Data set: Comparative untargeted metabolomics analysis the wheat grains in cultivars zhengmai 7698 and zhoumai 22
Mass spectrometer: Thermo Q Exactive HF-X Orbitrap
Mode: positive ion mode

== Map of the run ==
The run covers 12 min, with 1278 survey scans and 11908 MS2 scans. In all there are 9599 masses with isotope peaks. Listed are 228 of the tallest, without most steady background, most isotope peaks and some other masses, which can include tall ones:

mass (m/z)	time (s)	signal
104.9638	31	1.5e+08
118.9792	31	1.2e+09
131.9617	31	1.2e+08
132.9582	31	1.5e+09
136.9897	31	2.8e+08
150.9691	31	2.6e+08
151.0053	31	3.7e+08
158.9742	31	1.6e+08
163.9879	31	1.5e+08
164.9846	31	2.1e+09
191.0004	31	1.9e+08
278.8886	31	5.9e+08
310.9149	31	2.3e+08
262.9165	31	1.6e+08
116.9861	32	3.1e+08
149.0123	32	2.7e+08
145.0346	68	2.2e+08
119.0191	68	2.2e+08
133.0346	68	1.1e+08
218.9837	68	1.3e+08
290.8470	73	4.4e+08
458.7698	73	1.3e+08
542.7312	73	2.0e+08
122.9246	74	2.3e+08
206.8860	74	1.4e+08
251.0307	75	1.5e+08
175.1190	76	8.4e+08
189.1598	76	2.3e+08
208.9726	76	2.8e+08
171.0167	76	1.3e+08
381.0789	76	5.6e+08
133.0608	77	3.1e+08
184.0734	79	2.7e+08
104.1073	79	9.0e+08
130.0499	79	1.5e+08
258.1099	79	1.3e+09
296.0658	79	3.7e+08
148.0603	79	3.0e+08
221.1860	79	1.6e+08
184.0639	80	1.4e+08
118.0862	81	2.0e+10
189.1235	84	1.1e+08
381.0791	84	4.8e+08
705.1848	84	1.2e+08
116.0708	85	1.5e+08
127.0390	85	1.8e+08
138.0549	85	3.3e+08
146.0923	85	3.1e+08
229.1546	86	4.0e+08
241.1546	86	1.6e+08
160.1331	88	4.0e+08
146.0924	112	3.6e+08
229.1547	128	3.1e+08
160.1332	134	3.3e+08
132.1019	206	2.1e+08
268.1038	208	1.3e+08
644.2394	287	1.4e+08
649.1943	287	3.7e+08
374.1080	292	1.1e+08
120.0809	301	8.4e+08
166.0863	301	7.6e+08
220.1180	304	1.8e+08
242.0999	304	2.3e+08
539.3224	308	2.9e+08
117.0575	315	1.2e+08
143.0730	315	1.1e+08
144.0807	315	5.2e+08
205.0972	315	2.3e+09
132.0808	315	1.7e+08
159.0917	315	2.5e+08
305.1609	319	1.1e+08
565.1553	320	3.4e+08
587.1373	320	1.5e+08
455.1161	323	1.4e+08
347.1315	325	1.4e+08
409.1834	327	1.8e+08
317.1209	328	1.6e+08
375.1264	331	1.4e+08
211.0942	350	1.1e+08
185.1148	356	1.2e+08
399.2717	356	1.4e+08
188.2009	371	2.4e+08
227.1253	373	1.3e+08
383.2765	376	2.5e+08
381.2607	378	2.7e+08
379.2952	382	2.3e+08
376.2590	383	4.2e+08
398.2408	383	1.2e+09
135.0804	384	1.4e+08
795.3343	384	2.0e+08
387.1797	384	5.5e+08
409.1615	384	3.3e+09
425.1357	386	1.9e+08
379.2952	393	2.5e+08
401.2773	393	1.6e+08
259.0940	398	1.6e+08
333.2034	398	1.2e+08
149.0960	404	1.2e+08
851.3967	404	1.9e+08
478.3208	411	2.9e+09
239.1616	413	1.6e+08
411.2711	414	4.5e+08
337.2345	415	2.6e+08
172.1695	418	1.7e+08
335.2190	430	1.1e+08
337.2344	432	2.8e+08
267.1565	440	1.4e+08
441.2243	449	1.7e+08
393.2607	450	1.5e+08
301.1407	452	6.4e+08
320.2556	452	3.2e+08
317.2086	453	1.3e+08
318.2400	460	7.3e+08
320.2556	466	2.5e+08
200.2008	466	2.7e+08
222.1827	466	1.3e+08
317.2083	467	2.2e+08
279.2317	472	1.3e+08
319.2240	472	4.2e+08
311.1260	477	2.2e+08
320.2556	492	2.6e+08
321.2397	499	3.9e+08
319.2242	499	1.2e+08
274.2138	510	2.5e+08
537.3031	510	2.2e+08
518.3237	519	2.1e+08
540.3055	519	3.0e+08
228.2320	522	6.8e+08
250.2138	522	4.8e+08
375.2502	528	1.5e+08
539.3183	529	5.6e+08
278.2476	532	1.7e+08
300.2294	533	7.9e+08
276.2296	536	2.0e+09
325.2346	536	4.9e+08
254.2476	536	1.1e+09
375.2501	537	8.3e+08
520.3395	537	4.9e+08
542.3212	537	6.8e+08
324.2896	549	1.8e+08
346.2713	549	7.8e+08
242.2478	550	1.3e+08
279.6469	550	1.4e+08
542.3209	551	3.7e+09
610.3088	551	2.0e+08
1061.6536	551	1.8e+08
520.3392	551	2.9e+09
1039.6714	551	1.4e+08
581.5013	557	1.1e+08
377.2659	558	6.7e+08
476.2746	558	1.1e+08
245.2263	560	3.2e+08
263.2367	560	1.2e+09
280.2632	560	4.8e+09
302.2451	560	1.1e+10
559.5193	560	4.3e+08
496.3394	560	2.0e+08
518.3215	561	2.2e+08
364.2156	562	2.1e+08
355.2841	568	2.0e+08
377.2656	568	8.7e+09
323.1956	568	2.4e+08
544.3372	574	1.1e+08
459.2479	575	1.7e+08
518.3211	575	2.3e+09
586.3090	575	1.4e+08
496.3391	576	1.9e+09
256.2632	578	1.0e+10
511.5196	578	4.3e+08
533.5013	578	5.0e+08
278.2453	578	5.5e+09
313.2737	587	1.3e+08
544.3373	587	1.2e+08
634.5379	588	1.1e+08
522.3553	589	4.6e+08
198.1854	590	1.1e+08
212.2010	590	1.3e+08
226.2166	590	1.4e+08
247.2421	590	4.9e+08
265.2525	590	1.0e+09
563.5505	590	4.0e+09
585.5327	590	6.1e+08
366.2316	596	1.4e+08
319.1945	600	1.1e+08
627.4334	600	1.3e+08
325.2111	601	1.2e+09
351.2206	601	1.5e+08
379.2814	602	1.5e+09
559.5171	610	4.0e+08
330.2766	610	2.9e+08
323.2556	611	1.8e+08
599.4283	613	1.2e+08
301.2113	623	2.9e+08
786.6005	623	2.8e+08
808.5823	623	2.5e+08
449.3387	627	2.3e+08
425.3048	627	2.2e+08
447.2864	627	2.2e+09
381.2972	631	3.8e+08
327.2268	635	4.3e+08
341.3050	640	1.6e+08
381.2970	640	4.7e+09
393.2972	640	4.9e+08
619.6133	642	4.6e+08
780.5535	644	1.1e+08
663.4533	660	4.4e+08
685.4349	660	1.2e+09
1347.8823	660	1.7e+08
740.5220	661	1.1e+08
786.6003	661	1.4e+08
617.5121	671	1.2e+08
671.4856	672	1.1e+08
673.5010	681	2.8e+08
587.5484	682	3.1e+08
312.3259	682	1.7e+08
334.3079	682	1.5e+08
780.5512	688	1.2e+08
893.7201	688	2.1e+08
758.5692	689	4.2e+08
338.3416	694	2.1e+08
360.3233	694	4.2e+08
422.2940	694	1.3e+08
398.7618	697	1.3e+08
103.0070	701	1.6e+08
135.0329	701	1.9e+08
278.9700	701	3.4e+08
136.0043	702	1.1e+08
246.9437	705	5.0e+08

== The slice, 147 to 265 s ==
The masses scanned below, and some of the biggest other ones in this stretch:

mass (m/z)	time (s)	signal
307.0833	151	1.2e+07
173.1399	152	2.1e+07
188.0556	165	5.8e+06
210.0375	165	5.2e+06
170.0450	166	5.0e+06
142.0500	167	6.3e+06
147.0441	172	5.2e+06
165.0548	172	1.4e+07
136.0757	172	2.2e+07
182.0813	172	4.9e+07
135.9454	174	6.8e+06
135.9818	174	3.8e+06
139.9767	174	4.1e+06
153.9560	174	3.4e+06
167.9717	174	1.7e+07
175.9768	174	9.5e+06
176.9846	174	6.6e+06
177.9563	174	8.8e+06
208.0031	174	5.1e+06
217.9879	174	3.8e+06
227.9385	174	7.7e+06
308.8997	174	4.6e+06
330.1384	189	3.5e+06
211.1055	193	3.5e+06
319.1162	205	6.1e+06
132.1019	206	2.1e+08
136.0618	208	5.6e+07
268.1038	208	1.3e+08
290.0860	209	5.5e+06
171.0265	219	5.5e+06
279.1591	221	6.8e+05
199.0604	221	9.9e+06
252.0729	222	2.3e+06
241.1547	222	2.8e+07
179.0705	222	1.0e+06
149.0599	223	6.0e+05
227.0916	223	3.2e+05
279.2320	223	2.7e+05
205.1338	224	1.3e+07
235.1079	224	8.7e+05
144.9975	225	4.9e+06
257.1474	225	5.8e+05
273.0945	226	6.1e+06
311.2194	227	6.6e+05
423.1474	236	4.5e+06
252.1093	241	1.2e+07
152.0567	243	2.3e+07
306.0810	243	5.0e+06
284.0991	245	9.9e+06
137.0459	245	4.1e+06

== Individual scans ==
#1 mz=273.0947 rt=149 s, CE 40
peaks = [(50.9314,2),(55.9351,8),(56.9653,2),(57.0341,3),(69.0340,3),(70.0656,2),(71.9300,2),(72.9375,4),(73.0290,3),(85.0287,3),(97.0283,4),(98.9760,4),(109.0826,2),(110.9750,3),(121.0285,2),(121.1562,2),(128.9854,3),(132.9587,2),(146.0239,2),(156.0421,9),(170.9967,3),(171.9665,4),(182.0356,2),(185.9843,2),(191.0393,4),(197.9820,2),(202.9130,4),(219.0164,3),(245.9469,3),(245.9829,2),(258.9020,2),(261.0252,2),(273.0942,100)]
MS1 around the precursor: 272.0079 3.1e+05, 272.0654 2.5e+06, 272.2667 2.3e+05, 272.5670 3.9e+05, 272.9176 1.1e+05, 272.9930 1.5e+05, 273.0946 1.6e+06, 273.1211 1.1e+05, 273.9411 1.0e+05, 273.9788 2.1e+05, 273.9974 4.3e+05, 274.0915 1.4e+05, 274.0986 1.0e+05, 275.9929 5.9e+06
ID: Likely inorganic or metal-containing ion. This scan alone may not settle the call. (p = 0.78)

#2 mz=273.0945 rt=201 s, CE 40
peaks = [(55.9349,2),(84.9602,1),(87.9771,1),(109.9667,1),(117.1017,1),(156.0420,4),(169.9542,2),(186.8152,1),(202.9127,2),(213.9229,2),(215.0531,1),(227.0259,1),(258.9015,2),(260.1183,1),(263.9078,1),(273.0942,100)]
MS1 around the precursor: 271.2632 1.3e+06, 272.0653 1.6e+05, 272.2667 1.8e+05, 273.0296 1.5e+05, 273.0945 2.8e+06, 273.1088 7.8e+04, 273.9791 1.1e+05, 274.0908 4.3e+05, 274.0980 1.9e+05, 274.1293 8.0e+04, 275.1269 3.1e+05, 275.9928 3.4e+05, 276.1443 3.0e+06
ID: Likely inorganic or metal-containing ion. (p = 0.80)

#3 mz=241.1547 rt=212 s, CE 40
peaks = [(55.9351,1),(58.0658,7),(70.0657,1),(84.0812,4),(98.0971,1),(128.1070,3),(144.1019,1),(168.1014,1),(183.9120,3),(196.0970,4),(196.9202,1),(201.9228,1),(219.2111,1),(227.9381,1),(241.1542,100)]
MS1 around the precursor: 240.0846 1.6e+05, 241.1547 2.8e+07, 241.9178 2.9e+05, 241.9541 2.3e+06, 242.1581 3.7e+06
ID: Best ion formula, uncertain: C12H21N2O3+. (p = 0.62).
Fragment ions:
58.0658 = C3H8N+ (C9H13NO3 lost)
70.0657 = C4H8N+ (C8H13NO3 lost)
84.0812 = C5H10N+ (C7H11NO3 lost)
98.0971 = C6H12N+ (C6H9NO3 lost)
128.1070 = C7H14NO+ (C5H7NO2 lost)
144.1019 = C7H14NO2+ (C5H7NO lost)
168.1014 = C9H14NO2+ (C3H7NO lost)
196.0970 = C10H14NO3+ (C2H7N lost)
241.1542 = precursor
Candidates for C12H21N2O3 [M]+, with the chance of each:
N,N-dimethyl-prolyl-proline, C[N+]1(C)CCCC1C(=O)N1CCCC1C(=O)O 41%
something else 59%

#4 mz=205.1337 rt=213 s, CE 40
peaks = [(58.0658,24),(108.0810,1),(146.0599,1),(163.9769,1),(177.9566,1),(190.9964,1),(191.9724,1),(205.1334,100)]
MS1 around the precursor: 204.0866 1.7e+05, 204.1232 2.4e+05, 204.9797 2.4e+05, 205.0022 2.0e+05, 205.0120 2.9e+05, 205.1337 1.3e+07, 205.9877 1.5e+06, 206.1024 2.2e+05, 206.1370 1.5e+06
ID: Ion C12H17N2O+, likely [M+H]+ of C12H16N2O; structure open. (p = 0.93).
Fragment ions:
58.0658 = C3H8N+ (C9H9NO lost)
205.1334 = precursor
Candidates for C12H16N2O [M+H]+, with the chance of each:
N-Methylcytisine, CN1CC2CC(C1)c1cccc(=O)n1C2 49%
something else 51%

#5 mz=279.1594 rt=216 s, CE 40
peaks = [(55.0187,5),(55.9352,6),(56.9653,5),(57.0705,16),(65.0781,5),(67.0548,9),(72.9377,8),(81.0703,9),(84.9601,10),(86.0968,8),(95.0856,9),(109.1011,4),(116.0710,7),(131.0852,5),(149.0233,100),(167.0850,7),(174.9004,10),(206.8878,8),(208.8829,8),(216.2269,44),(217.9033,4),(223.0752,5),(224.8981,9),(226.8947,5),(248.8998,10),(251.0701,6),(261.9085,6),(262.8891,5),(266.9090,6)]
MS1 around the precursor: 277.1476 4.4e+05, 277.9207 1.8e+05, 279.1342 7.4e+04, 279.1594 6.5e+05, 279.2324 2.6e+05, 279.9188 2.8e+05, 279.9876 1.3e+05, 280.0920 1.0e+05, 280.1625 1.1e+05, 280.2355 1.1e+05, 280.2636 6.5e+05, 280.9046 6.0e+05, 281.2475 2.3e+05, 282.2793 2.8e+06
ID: The ion is C16H23O4+. (p = 0.99). Class: Benzene and substituted derivatives.
Fragment ions:
55.0187 = C3H3O+
57.0705 = C4H9+
67.0548 = C5H7+
81.0703 = C6H9+ (C10H14O4 lost)
95.0856 = C7H11+ (C9H12O4 lost)
109.1011 = C8H13+ (C8H10O4 lost)
131.0852 = C10H11+ (C6H12O4 lost)
149.0233 = C8H5O3+ (C8H18O lost)
Candidates for C16H22O4 [M+H]+, with the chance of each:
Dibutyl phthalate, CCCCOC(=O)c1ccccc1C(=O)OCCCC 26%
Diisobutyl phthalate, CC(C)COC(=O)c1ccccc1C(=O)OCC(C)C 7%
MEHP, CCCCC(CC)COC(=O)c1ccccc1C(=O)O 4%
Octyl hydrogen phthalate, CCCCCCCCOC(=O)c1ccccc1C(=O)O 3%
2-Methyl butyl propyl phthalate, CCCOC(=O)c1ccccc1C(=O)OCC(C)CC 3%
something else 57%

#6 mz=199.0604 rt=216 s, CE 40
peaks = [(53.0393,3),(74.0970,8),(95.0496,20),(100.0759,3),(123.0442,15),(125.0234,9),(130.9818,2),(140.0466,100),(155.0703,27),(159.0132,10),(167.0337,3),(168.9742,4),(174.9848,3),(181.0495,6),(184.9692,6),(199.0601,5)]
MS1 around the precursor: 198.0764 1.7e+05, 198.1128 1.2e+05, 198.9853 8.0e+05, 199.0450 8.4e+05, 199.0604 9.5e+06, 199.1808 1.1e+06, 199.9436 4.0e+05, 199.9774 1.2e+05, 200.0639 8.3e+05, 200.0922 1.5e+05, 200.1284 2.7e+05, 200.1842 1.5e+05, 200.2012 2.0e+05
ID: Putatively Syringic acid (C9H10O5, [M+H]+): c1(C(=O)O)cc(OC)c(O)c(OC)c1. Class: Benzenoids > Benzene and substituted derivatives.
Fragment ions:
53.0393 = C4H5+ (C5H6O5 lost)
95.0496 = C6H7O+ (C3H4O4 lost)
123.0442 = C7H7O2+ (C2H4O3 lost)
125.0234 = C6H5O3+ (C3H6O2 lost)
140.0466 = C7H8O3+•
155.0703 = C8H11O3+ (CO2 lost)
167.0337 = C8H7O4+ (CH4O lost)
181.0495 = C9H9O4+ (H2O lost)
199.0601 = precursor

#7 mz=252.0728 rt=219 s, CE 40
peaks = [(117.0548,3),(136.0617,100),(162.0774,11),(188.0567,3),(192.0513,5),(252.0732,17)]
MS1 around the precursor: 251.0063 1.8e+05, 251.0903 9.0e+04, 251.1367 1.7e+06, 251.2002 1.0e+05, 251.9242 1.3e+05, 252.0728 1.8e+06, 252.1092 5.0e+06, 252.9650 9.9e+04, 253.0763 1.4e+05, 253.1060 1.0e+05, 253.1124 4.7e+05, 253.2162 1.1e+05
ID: Ion C9H10N5O4+, likely [M+H]+ of C9H9N5O4; structure open. (p = 0.99).
Fragment ions:
162.0774 = C7H8N5+ (C2H2O4 lost)
192.0513 = C7H6N5O2+ (C2H4O2 lost)
252.0732 = precursor
Candidates for C9H9N5O4 [M+H]+, with the chance of each:
2-(6-aminopurin-9-yl)butanedioic acid, Nc1ncnc2c1ncn2C(CC(=O)O)C(=O)O 43%
2-(9H-purin-6-ylamino)butanedioic acid, O=C(O)CC(Nc1ncnc2[nH]cnc12)C(=O)O 33%
something else 24%

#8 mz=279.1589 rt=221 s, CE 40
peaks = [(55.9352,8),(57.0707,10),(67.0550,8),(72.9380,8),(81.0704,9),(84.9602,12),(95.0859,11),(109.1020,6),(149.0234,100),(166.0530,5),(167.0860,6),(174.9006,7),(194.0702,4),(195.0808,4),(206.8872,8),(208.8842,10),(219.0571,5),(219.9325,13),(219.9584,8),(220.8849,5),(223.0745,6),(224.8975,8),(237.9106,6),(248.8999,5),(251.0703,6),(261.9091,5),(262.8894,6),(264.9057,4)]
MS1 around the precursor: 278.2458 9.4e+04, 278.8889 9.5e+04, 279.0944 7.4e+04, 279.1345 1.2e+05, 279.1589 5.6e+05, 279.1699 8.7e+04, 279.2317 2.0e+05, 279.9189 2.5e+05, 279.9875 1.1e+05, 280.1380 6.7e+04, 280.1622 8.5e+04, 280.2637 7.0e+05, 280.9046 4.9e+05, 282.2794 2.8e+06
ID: The ion is C16H23O4+. (p = 0.99). Class: Benzene and substituted derivatives.
Fragment ions:
57.0707 = C4H9+
67.0550 = C5H7+
81.0704 = C6H9+ (C10H14O4 lost)
95.0859 = C7H11+ (C9H12O4 lost)
109.1020 = C8H13+ (C8H10O4 lost)
149.0234 = C8H5O3+ (C8H18O lost)
167.0860 = C13H11+
195.0808 = C14H11O+
Candidates for C16H22O4 [M+H]+, with the chance of each:
Dibutyl phthalate, CCCCOC(=O)c1ccccc1C(=O)OCCCC 35%
Diisobutyl phthalate, CC(C)COC(=O)c1ccccc1C(=O)OCC(C)C 6%
MEHP, CCCCC(CC)COC(=O)c1ccccc1C(=O)O 3%
something else 56%

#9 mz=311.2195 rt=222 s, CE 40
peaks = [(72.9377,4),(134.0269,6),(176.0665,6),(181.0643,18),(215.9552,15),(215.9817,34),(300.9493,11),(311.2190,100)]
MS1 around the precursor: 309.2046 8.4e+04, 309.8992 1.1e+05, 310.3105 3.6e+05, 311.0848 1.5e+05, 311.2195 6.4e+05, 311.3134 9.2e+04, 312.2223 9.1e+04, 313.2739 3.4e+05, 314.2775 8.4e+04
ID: Best ion formula, uncertain: C16H32NaO4+. This ion alone may not settle the call.

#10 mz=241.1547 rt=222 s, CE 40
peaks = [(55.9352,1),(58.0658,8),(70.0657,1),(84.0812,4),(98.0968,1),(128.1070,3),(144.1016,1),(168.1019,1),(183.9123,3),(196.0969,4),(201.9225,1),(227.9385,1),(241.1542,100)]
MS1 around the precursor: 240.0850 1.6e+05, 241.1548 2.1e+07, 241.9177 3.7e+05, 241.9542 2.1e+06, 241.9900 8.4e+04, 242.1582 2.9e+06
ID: Best ion formula, uncertain: C12H21N2O3+. (p = 0.62).
Fragment ions:
58.0658 = C3H8N+ (C9H13NO3 lost)
70.0657 = C4H8N+ (C8H13NO3 lost)
84.0812 = C5H10N+ (C7H11NO3 lost)
98.0968 = C6H12N+ (C6H9NO3 lost)
128.1070 = C7H14NO+ (C5H7NO2 lost)
144.1016 = C7H14NO2+ (C5H7NO lost)
168.1019 = C9H14NO2+ (C3H7NO lost)
196.0969 = C10H14NO3+ (C2H7N lost)
241.1542 = precursor
Candidates for C12H21N2O3 [M]+, with the chance of each:
N,N-dimethyl-prolyl-proline, C[N+]1(C)CCCC1C(=O)N1CCCC1C(=O)O 41%
something else 59%

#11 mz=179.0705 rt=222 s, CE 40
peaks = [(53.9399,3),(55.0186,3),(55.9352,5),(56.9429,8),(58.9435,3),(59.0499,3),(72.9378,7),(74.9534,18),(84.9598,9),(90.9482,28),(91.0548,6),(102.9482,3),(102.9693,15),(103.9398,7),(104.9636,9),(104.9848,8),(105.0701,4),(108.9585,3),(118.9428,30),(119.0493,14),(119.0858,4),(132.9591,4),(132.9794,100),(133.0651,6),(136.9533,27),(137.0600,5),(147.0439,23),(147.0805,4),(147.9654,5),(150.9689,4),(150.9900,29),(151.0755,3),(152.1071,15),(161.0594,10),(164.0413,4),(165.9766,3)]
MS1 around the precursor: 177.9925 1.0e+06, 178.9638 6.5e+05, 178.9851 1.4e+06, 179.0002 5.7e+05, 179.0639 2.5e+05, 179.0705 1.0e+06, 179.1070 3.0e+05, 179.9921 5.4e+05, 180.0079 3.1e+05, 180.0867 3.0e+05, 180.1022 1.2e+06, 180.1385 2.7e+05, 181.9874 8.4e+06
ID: Low-mass fragments fit 91.0548 C7H7+. The spectrum may be mixed.

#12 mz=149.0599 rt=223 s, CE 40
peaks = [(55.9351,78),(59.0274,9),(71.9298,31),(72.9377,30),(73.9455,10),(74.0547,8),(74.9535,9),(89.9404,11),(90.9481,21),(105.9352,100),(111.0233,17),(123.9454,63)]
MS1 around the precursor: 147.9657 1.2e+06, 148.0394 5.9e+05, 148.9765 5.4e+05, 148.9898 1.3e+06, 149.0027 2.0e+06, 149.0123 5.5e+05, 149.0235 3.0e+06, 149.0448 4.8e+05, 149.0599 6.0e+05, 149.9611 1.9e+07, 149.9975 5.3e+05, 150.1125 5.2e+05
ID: Likely inorganic or metal-containing ion. (p = 0.80) The spectrum may be mixed.

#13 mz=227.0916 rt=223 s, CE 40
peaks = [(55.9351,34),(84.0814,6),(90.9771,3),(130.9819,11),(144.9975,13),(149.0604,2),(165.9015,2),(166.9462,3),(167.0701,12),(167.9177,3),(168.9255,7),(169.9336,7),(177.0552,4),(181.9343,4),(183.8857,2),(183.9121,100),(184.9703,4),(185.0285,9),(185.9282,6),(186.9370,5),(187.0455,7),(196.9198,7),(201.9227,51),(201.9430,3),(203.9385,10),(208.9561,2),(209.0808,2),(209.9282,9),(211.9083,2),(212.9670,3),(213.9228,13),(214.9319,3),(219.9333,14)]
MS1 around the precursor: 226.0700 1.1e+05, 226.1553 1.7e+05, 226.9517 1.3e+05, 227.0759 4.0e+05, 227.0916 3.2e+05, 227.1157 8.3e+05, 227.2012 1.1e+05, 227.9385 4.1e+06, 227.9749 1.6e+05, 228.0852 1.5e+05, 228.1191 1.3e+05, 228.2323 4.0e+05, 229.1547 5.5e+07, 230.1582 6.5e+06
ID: Best ion formula, uncertain: C11H15O5+. This ion alone may not settle the call. Much of the strong signal is not assigned to this ion. The spectrum may be mixed.

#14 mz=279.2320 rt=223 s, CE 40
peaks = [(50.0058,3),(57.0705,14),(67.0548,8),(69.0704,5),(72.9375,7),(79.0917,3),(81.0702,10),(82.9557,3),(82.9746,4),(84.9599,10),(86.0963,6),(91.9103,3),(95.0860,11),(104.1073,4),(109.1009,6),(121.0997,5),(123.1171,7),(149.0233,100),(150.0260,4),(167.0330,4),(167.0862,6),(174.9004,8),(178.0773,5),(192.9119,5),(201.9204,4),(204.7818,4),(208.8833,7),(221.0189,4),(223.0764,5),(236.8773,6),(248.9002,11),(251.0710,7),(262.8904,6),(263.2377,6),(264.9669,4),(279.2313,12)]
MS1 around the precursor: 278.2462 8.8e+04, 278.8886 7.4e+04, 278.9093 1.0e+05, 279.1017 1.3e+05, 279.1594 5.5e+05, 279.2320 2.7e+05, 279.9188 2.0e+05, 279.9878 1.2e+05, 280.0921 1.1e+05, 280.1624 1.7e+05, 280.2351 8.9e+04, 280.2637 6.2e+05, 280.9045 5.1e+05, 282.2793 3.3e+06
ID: Best ion formula, uncertain: C18H31O2+. Much of the strong signal is not assigned to this ion. The spectrum may be mixed.

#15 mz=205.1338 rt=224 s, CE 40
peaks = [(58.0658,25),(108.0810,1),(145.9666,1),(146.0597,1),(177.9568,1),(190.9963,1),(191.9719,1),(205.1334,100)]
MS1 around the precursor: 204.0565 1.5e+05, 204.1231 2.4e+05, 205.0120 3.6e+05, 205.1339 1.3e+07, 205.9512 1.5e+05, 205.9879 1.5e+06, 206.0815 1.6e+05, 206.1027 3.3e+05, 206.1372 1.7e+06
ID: Ion C12H17N2O+, likely [M+H]+ of C12H16N2O; structure open. (p = 0.93).
Fragment ions:
58.0658 = C3H8N+ (C9H9NO lost)
205.1334 = precursor
Candidates for C12H16N2O [M+H]+, with the chance of each:
N-Methylcytisine, CN1CC2CC(C1)c1cccc(=O)n1C2 49%
something else 51%

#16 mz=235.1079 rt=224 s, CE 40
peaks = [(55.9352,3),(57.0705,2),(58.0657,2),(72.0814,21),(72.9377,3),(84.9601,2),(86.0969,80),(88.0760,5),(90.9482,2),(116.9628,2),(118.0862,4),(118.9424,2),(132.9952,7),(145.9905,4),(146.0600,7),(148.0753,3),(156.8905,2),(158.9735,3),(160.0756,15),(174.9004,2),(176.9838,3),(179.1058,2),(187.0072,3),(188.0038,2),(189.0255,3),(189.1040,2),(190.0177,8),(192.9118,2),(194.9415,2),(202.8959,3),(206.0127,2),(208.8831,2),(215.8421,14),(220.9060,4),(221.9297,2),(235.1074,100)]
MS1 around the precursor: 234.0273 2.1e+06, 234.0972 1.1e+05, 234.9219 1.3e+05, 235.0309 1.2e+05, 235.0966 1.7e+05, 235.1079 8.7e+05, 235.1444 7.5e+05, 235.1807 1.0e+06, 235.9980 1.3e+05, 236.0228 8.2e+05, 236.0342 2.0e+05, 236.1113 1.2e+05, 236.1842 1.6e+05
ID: Ion C12H15N2O3+, likely [M+H]+ of C12H14N2O3; structure open. The spectrum may be mixed.

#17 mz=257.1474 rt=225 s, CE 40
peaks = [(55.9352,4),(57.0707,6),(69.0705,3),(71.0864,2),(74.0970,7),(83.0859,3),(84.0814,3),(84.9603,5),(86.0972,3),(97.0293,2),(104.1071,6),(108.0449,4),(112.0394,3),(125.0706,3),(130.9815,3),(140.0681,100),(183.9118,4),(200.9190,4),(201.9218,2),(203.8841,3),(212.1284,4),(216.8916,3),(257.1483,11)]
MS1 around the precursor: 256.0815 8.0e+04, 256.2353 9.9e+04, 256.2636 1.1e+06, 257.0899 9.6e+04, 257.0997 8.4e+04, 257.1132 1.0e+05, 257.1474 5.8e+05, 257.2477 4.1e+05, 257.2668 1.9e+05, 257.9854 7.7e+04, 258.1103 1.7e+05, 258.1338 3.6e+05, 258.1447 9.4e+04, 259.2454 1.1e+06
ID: The ion is C10H22N2NaO4+. (p = 0.97).
Fragment ions:
57.0707 = C4H9+
74.0970 = C4H12N+ (C6H10NNaO4 lost)
104.1071 = C5H14NO+ (C5H8NNaO3 lost)
140.0681 = C5H11NNaO2+ (C5H11NO2 lost)
257.1483 = precursor

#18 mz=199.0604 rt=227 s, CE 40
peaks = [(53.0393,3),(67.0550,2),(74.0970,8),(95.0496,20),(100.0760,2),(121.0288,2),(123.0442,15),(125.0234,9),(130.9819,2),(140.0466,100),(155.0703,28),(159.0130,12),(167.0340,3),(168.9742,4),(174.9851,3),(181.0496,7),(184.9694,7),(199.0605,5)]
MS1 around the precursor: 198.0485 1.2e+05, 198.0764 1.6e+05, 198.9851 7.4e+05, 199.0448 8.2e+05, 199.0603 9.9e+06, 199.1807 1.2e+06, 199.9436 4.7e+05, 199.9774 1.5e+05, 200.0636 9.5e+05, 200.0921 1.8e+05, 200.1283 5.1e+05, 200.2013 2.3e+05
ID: [M+H]+, C9H10O5, COc1cc(C(=O)O)cc(OC)c1O, Syringic acid [level 2]. (Benzenoids > Benzene and substituted derivatives).
Fragment ions:
53.0393 = C4H5+ (C5H6O5 lost)
67.0550 = C5H7+ (C4H4O5 lost)
95.0496 = C6H7O+ (C3H4O4 lost)
121.0288 = C7H5O2+ (C2H6O3 lost)
123.0442 = C7H7O2+ (C2H4O3 lost)
125.0234 = C6H5O3+ (C3H6O2 lost)
140.0466 = C7H8O3+•
155.0703 = C8H11O3+ (CO2 lost)
167.0340 = C8H7O4+ (CH4O lost)
181.0496 = C9H9O4+ (H2O lost)
199.0605 = precursor

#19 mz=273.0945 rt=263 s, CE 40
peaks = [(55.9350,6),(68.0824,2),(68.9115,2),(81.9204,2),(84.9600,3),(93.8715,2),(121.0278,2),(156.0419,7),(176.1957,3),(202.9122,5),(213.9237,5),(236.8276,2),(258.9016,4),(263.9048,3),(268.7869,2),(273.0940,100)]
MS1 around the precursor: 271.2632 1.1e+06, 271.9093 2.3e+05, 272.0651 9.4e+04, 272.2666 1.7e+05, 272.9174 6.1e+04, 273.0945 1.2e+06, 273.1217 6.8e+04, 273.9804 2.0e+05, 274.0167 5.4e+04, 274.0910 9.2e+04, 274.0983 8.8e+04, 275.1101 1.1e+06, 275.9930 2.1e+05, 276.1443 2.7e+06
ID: Likely inorganic or metal-containing ion. (p = 0.80)

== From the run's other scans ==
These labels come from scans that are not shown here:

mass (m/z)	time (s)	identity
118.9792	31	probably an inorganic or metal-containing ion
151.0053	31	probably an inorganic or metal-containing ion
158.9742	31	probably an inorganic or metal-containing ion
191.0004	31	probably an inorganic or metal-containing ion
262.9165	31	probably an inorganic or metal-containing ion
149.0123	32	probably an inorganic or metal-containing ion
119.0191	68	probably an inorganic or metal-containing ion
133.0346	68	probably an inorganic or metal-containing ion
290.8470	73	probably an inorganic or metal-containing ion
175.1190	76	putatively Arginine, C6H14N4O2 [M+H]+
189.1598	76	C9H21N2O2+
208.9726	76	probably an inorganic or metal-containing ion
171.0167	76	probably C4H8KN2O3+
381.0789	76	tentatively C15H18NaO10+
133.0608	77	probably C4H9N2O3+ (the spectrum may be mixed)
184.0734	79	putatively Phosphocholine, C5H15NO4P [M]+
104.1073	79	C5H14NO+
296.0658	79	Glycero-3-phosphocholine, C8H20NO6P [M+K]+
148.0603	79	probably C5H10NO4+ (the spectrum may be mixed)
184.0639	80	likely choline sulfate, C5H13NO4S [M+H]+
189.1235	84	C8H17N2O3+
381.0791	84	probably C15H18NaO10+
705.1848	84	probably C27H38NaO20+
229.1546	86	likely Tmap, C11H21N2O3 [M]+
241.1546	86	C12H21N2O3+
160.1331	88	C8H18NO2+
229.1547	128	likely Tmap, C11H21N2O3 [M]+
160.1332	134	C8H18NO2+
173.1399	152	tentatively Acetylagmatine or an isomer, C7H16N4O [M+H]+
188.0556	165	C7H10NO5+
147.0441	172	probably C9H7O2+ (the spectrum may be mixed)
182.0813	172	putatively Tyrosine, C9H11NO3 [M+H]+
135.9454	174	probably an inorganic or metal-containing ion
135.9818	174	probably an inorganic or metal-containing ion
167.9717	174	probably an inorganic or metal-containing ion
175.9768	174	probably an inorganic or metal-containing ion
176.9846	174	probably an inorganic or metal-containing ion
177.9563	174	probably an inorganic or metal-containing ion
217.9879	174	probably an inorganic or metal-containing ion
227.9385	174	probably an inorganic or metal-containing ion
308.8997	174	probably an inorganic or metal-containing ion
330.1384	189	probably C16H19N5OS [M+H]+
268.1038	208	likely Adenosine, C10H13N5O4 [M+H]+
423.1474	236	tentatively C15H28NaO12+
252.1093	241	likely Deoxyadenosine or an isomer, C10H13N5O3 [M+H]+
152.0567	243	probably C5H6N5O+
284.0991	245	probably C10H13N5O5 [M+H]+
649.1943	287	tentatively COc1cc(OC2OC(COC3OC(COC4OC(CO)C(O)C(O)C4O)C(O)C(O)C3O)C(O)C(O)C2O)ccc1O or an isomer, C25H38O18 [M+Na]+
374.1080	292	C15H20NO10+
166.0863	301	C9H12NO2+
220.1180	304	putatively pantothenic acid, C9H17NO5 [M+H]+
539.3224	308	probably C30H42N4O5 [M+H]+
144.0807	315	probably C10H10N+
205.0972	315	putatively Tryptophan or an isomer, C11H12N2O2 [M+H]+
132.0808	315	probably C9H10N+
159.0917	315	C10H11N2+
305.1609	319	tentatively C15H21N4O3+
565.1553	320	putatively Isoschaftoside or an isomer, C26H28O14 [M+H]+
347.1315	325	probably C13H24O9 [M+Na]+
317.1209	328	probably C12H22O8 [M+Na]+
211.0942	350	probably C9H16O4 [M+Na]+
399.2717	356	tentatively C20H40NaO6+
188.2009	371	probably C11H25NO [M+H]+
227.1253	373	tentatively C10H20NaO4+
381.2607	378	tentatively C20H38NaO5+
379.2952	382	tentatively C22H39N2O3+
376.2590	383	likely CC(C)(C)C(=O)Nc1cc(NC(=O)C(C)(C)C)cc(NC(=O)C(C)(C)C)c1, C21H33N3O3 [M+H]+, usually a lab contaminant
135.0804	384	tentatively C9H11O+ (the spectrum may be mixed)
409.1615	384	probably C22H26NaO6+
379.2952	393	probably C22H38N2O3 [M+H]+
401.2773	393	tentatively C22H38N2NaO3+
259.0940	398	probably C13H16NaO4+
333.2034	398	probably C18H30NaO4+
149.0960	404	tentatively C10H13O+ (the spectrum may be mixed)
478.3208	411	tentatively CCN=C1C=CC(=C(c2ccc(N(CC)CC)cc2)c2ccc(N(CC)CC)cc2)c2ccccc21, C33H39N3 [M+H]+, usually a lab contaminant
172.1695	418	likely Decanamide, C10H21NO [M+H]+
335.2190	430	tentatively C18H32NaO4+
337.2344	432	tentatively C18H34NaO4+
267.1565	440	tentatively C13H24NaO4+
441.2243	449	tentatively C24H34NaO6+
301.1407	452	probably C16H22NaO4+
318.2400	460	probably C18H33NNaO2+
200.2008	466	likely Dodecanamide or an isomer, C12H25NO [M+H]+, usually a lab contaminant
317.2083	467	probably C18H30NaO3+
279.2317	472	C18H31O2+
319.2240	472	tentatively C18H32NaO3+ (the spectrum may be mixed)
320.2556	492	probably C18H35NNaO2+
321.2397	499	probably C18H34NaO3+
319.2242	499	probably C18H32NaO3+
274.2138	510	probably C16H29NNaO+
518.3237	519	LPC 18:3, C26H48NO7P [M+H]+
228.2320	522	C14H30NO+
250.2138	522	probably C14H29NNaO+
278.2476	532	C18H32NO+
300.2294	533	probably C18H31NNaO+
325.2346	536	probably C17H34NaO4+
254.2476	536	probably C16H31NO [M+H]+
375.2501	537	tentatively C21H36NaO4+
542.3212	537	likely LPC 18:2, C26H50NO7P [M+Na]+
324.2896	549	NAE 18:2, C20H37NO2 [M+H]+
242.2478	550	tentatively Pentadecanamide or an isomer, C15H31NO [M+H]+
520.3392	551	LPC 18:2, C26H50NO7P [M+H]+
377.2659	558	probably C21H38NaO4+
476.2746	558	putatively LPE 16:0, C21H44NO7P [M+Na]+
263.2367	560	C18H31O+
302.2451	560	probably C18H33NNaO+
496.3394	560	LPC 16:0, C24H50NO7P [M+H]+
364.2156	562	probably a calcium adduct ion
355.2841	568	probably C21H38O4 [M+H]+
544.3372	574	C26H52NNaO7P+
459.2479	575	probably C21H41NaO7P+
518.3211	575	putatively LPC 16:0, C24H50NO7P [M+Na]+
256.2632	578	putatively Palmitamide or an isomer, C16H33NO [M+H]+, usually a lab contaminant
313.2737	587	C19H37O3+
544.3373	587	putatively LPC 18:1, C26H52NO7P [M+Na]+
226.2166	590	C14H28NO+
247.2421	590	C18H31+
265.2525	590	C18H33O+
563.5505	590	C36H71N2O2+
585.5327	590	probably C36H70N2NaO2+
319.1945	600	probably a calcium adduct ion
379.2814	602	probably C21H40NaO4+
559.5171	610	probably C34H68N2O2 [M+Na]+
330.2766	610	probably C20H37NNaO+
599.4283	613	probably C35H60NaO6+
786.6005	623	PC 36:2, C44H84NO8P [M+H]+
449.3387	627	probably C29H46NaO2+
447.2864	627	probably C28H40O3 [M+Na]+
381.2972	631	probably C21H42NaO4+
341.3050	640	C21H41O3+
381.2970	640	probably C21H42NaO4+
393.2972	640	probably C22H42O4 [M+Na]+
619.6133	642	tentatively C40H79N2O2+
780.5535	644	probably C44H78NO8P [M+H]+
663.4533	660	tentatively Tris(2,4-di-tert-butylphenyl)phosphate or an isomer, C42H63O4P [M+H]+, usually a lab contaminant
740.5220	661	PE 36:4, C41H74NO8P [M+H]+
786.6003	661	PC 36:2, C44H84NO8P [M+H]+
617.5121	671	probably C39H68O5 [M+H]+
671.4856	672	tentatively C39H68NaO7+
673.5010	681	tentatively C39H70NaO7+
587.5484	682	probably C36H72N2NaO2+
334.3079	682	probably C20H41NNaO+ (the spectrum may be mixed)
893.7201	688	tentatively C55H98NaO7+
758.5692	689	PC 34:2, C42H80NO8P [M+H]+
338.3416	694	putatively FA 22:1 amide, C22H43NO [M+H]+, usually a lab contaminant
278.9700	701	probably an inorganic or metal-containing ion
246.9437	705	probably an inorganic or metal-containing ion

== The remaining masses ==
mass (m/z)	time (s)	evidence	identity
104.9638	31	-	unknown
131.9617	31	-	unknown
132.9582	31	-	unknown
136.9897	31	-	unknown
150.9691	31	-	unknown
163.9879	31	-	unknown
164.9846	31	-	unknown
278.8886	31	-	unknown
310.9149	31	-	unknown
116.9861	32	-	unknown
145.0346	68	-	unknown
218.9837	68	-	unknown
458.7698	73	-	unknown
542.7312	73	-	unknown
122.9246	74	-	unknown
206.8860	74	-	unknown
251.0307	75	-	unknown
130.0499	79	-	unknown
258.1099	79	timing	probably [M+H]+ of the molecule that gives 296.0658 (Glycero-3-phosphocholine)
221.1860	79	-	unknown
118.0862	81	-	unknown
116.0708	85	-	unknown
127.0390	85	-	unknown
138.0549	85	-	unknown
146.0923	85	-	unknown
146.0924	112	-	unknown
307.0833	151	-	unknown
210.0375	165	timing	probably [M+Na]+ of the molecule that gives 188.0556 (C7H9NO5)
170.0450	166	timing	probably [M+H-H2O]+ of the molecule that gives 188.0556 (C7H9NO5)
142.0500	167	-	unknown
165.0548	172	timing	probably [M+H-NH3]+ of the molecule that gives 182.0813 (putatively Tyrosine)
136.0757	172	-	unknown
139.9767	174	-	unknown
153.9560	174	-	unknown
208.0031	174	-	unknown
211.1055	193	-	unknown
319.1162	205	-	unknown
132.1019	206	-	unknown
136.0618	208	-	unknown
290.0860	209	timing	probably [M+Na]+ of the molecule that gives 268.1038 (likely Adenosine)
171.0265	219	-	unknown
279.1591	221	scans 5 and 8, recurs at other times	C16H23O4+ (perhaps background, or a peak's tail)
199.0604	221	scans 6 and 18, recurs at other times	putatively Syringic acid, C9H10O5 [M+H]+ (perhaps background, or a peak's tail)
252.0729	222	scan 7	probably C9H9N5O4 [M+H]+
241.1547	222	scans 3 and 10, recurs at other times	tentatively C12H21N2O3+ (perhaps background, or a peak's tail)
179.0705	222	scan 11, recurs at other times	unknown (perhaps background, or a peak's tail)
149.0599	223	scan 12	probably an inorganic or metal-containing ion
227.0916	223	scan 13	tentatively C11H15O5+ (the spectrum may be mixed)
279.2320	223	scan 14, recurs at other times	tentatively C18H31O2+ (the spectrum may be mixed) (perhaps background, or a peak's tail)
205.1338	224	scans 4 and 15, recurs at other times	probably C12H16N2O [M+H]+ (perhaps background, or a peak's tail)
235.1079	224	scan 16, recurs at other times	probably C12H14N2O3 [M+H]+ (the spectrum may be mixed) (perhaps background, or a peak's tail)
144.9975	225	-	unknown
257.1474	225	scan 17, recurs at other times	C10H22N2NaO4+ (perhaps background, or a peak's tail)
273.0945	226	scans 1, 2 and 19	probably an inorganic or metal-containing ion
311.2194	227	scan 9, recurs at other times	tentatively C16H32NaO4+ (perhaps background, or a peak's tail)
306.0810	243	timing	probably [M+Na]+ of the molecule that gives 284.0991 (C10H13N5O5)
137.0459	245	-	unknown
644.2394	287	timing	probably [M+NH4]+ of the molecule that gives 649.1943 (C25H38O18)
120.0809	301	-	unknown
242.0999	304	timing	probably [M+Na]+ of the molecule that gives 220.1180 (putatively pantothenic acid)
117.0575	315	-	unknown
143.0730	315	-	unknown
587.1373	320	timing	probably [M+Na]+ of the molecule that gives 565.1553 (putatively Isoschaftoside or an isomer)
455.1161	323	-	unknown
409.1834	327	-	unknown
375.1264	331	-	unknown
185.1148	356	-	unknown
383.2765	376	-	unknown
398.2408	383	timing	probably [M+Na]+ of the molecule that gives 376.2590 (C21H33N3O3), usually a lab contaminant
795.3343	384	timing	probably [2M+Na]+ of the molecule that gives 409.1615 (C22H26O6)
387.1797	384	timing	probably [M+H]+ of the molecule that gives 409.1615 (C22H26O6)
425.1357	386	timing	probably [M+K]+ of the molecule that gives 409.1615 (C22H26O6)
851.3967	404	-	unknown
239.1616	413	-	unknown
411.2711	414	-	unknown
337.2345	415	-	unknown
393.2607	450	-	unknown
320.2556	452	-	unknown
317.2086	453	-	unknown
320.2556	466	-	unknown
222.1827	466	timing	probably [M+Na]+ of the molecule that gives 200.2008 (likely Dodecanamide or an isomer), usually a lab contaminant
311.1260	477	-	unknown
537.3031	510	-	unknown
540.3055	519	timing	probably [M+Na]+ of the molecule that gives 518.3237 (LPC 18:3)
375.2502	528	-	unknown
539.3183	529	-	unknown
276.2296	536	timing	probably [M+Na]+ of the molecule that gives 254.2476 (C16H31NO)
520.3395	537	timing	probably [M+H]+ of the molecule that gives 542.3212 (likely LPC 18:2)
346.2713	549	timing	probably [M+Na]+ of the molecule that gives 324.2896 (NAE 18:2)
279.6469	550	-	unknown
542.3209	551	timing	probably [M+Na]+ of the molecule that gives 520.3392 (LPC 18:2)
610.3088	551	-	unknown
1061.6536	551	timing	probably [2M+Na]+ of the molecule that gives 520.3392 (LPC 18:2)
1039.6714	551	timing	probably [2M+H]+ of the molecule that gives 520.3392 (LPC 18:2)
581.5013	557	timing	probably [2M+Na]+ of the molecule that gives 302.2451 (C18H33NO)
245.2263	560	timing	probably [M+H-H2O]+ of the molecule that gives 263.2367 (C18H30O)
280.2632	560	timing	probably [M+H]+ of the molecule that gives 302.2451 (C18H33NO)
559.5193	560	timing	probably [2M+H]+ of the molecule that gives 302.2451 (C18H33NO)
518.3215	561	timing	probably [M+Na]+ of the molecule that gives 496.3394 (LPC 16:0)
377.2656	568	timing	probably [M+Na]+ of the molecule that gives 355.2841 (C21H38O4)
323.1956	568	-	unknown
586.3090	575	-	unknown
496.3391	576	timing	probably [M+H]+ of the molecule that gives 518.3211 (putatively LPC 16:0)
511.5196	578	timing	probably [2M+H]+ of the molecule that gives 256.2632 (putatively Palmitamide or an isomer), usually a lab contaminant
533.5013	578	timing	probably [2M+Na]+ of the molecule that gives 256.2632 (putatively Palmitamide or an isomer), usually a lab contaminant
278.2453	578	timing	probably [M+Na]+ of the molecule that gives 256.2632 (putatively Palmitamide or an isomer), usually a lab contaminant
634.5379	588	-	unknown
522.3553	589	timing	probably [M+H]+ of the molecule that gives 544.3373 (putatively LPC 18:1)
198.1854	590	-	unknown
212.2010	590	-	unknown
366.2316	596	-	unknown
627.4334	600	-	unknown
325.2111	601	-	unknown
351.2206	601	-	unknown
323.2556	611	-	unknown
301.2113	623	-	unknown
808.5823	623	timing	probably [M+Na]+ of the molecule that gives 786.6005 (PC 36:2)
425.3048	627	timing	probably [M+H]+ of the molecule that gives 447.2864 (C28H40O3)
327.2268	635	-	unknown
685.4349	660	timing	probably [M+Na]+ of the molecule that gives 663.4533 (tentatively Tris(2,4-di-tert-butylphenyl)phosphate or an isomer), usually a lab contaminant
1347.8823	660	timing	probably [2M+Na]+ of the molecule that gives 663.4533 (tentatively Tris(2,4-di-tert-butylphenyl)phosphate or an isomer), usually a lab contaminant
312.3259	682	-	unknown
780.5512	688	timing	probably [M+Na]+ of the molecule that gives 758.5692 (PC 34:2)
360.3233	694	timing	probably [M+Na]+ of the molecule that gives 338.3416 (putatively FA 22:1 amide), usually a lab contaminant
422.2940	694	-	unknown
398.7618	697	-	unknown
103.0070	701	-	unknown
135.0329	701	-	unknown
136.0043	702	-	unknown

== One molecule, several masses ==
- At 79 s, 2 masses probably come from one molecule, Glycero-3-phosphocholine (C8H20NO6P): 296.0658 [M+K]+ and 258.1099 [M+H]+.
- At 165 s, 3 masses probably come from one molecule, C7H9NO5: 188.0556 [M+H]+, 210.0375 [M+Na]+ and 170.0450 [M+H-H2O]+.
- At 172 s, 2 masses probably come from one molecule, putatively Tyrosine (C9H11NO3): 182.0813 [M+H]+ and 165.0548 [M+H-NH3]+.
- At 208 s, 2 masses probably come from one molecule, likely Adenosine (C10H13N5O4): 268.1038 [M+H]+ and 290.0860 [M+Na]+.
- At 245 s, 2 masses probably come from one molecule, C10H13N5O5: 284.0991 [M+H]+ and 306.0810 [M+Na]+.
- At 287 s, 2 masses probably come from one molecule, tentatively COc1cc(OC2OC(COC3OC(COC4OC(CO)C(O)C(O)C4O)C(O)C(O)C3O)C(O)C(O)C2O)ccc1O or an isomer (C25H38O18): 649.1943 [M+Na]+ and 644.2394 [M+NH4]+.
- At 304 s, 2 masses probably come from one molecule, putatively pantothenic acid (C9H17NO5): 220.1180 [M+H]+ and 242.0999 [M+Na]+.
- At 320 s, 2 masses probably come from one molecule, putatively Isoschaftoside or an isomer (C26H28O14): 565.1553 [M+H]+ and 587.1373 [M+Na]+.
- At 383 s, 2 masses probably come from one molecule, likely CC(C)(C)C(=O)Nc1cc(NC(=O)C(C)(C)C)cc(NC(=O)C(C)(C)C)c1 (C21H33N3O3), usually a lab contaminant: 376.2590 [M+H]+ and 398.2408 [M+Na]+.
- At 384 s, 4 masses probably come from one molecule, C22H26O6: 409.1615 [M+Na]+, 387.1797 [M+H]+, 425.1357 [M+K]+ and 795.3343 [2M+Na]+.
- At 466 s, 2 masses probably come from one molecule, likely Dodecanamide or an isomer (C12H25NO), usually a lab contaminant: 200.2008 [M+H]+ and 222.1827 [M+Na]+.
- At 519 s, 2 masses probably come from one molecule, LPC 18:3 (C26H48NO7P): 518.3237 [M+H]+ and 540.3055 [M+Na]+.
- At 536 s, 2 masses probably come from one molecule, C16H31NO: 254.2476 [M+H]+ and 276.2296 [M+Na]+.
- At 537 s, 2 masses probably come from one molecule, likely LPC 18:2 (C26H50NO7P): 542.3212 [M+Na]+ and 520.3395 [M+H]+.
- At 549 s, 2 masses probably come from one molecule, NAE 18:2 (C20H37NO2): 324.2896 [M+H]+ and 346.2713 [M+Na]+.
- At 551 s, 4 masses probably come from one molecule, LPC 18:2 (C26H50NO7P): 520.3392 [M+H]+, 542.3209 [M+Na]+, 1039.6714 [2M+H]+ and 1061.6536 [2M+Na]+.
- At 560 s, 4 masses probably come from one molecule, C18H33NO: 302.2451 [M+Na]+, 280.2632 [M+H]+, 559.5193 [2M+H]+ and 581.5013 [2M+Na]+.
- At 560 s, 2 masses probably come from one molecule, C18H30O: 263.2367 [M+H]+ and 245.2263 [M+H-H2O]+.
- At 560 s, 2 masses probably come from one molecule, LPC 16:0 (C24H50NO7P): 496.3394 [M+H]+ and 518.3215 [M+Na]+.
- At 568 s, 2 masses probably come from one molecule, C21H38O4: 355.2841 [M+H]+ and 377.2656 [M+Na]+.
- At 575 s, 2 masses probably come from one molecule, putatively LPC 16:0 (C24H50NO7P): 518.3211 [M+Na]+ and 496.3391 [M+H]+.
- At 578 s, 4 masses probably come from one molecule, putatively Palmitamide or an isomer (C16H33NO), usually a lab contaminant: 256.2632 [M+H]+, 278.2453 [M+Na]+, 511.5196 [2M+H]+ and 533.5013 [2M+Na]+.
- At 587 s, 2 masses probably come from one molecule, putatively LPC 18:1 (C26H52NO7P): 544.3373 [M+Na]+ and 522.3553 [M+H]+.
- At 623 s, 2 masses probably come from one molecule, PC 36:2 (C44H84NO8P): 786.6005 [M+H]+ and 808.5823 [M+Na]+.
- At 627 s, 2 masses probably come from one molecule, C28H40O3: 447.2864 [M+Na]+ and 425.3048 [M+H]+.
- At 660 s, 3 masses probably come from one molecule, tentatively Tris(2,4-di-tert-butylphenyl)phosphate or an isomer (C42H63O4P), usually a lab contaminant: 663.4533 [M+H]+, 685.4349 [M+Na]+ and 1347.8823 [2M+Na]+.
- At 689 s, 2 masses probably come from one molecule, PC 34:2 (C42H80NO8P): 758.5692 [M+H]+ and 780.5512 [M+Na]+.
- At 694 s, 2 masses probably come from one molecule, putatively FA 22:1 amide (C22H43NO), usually a lab contaminant: 338.3416 [M+H]+ and 360.3233 [M+Na]+.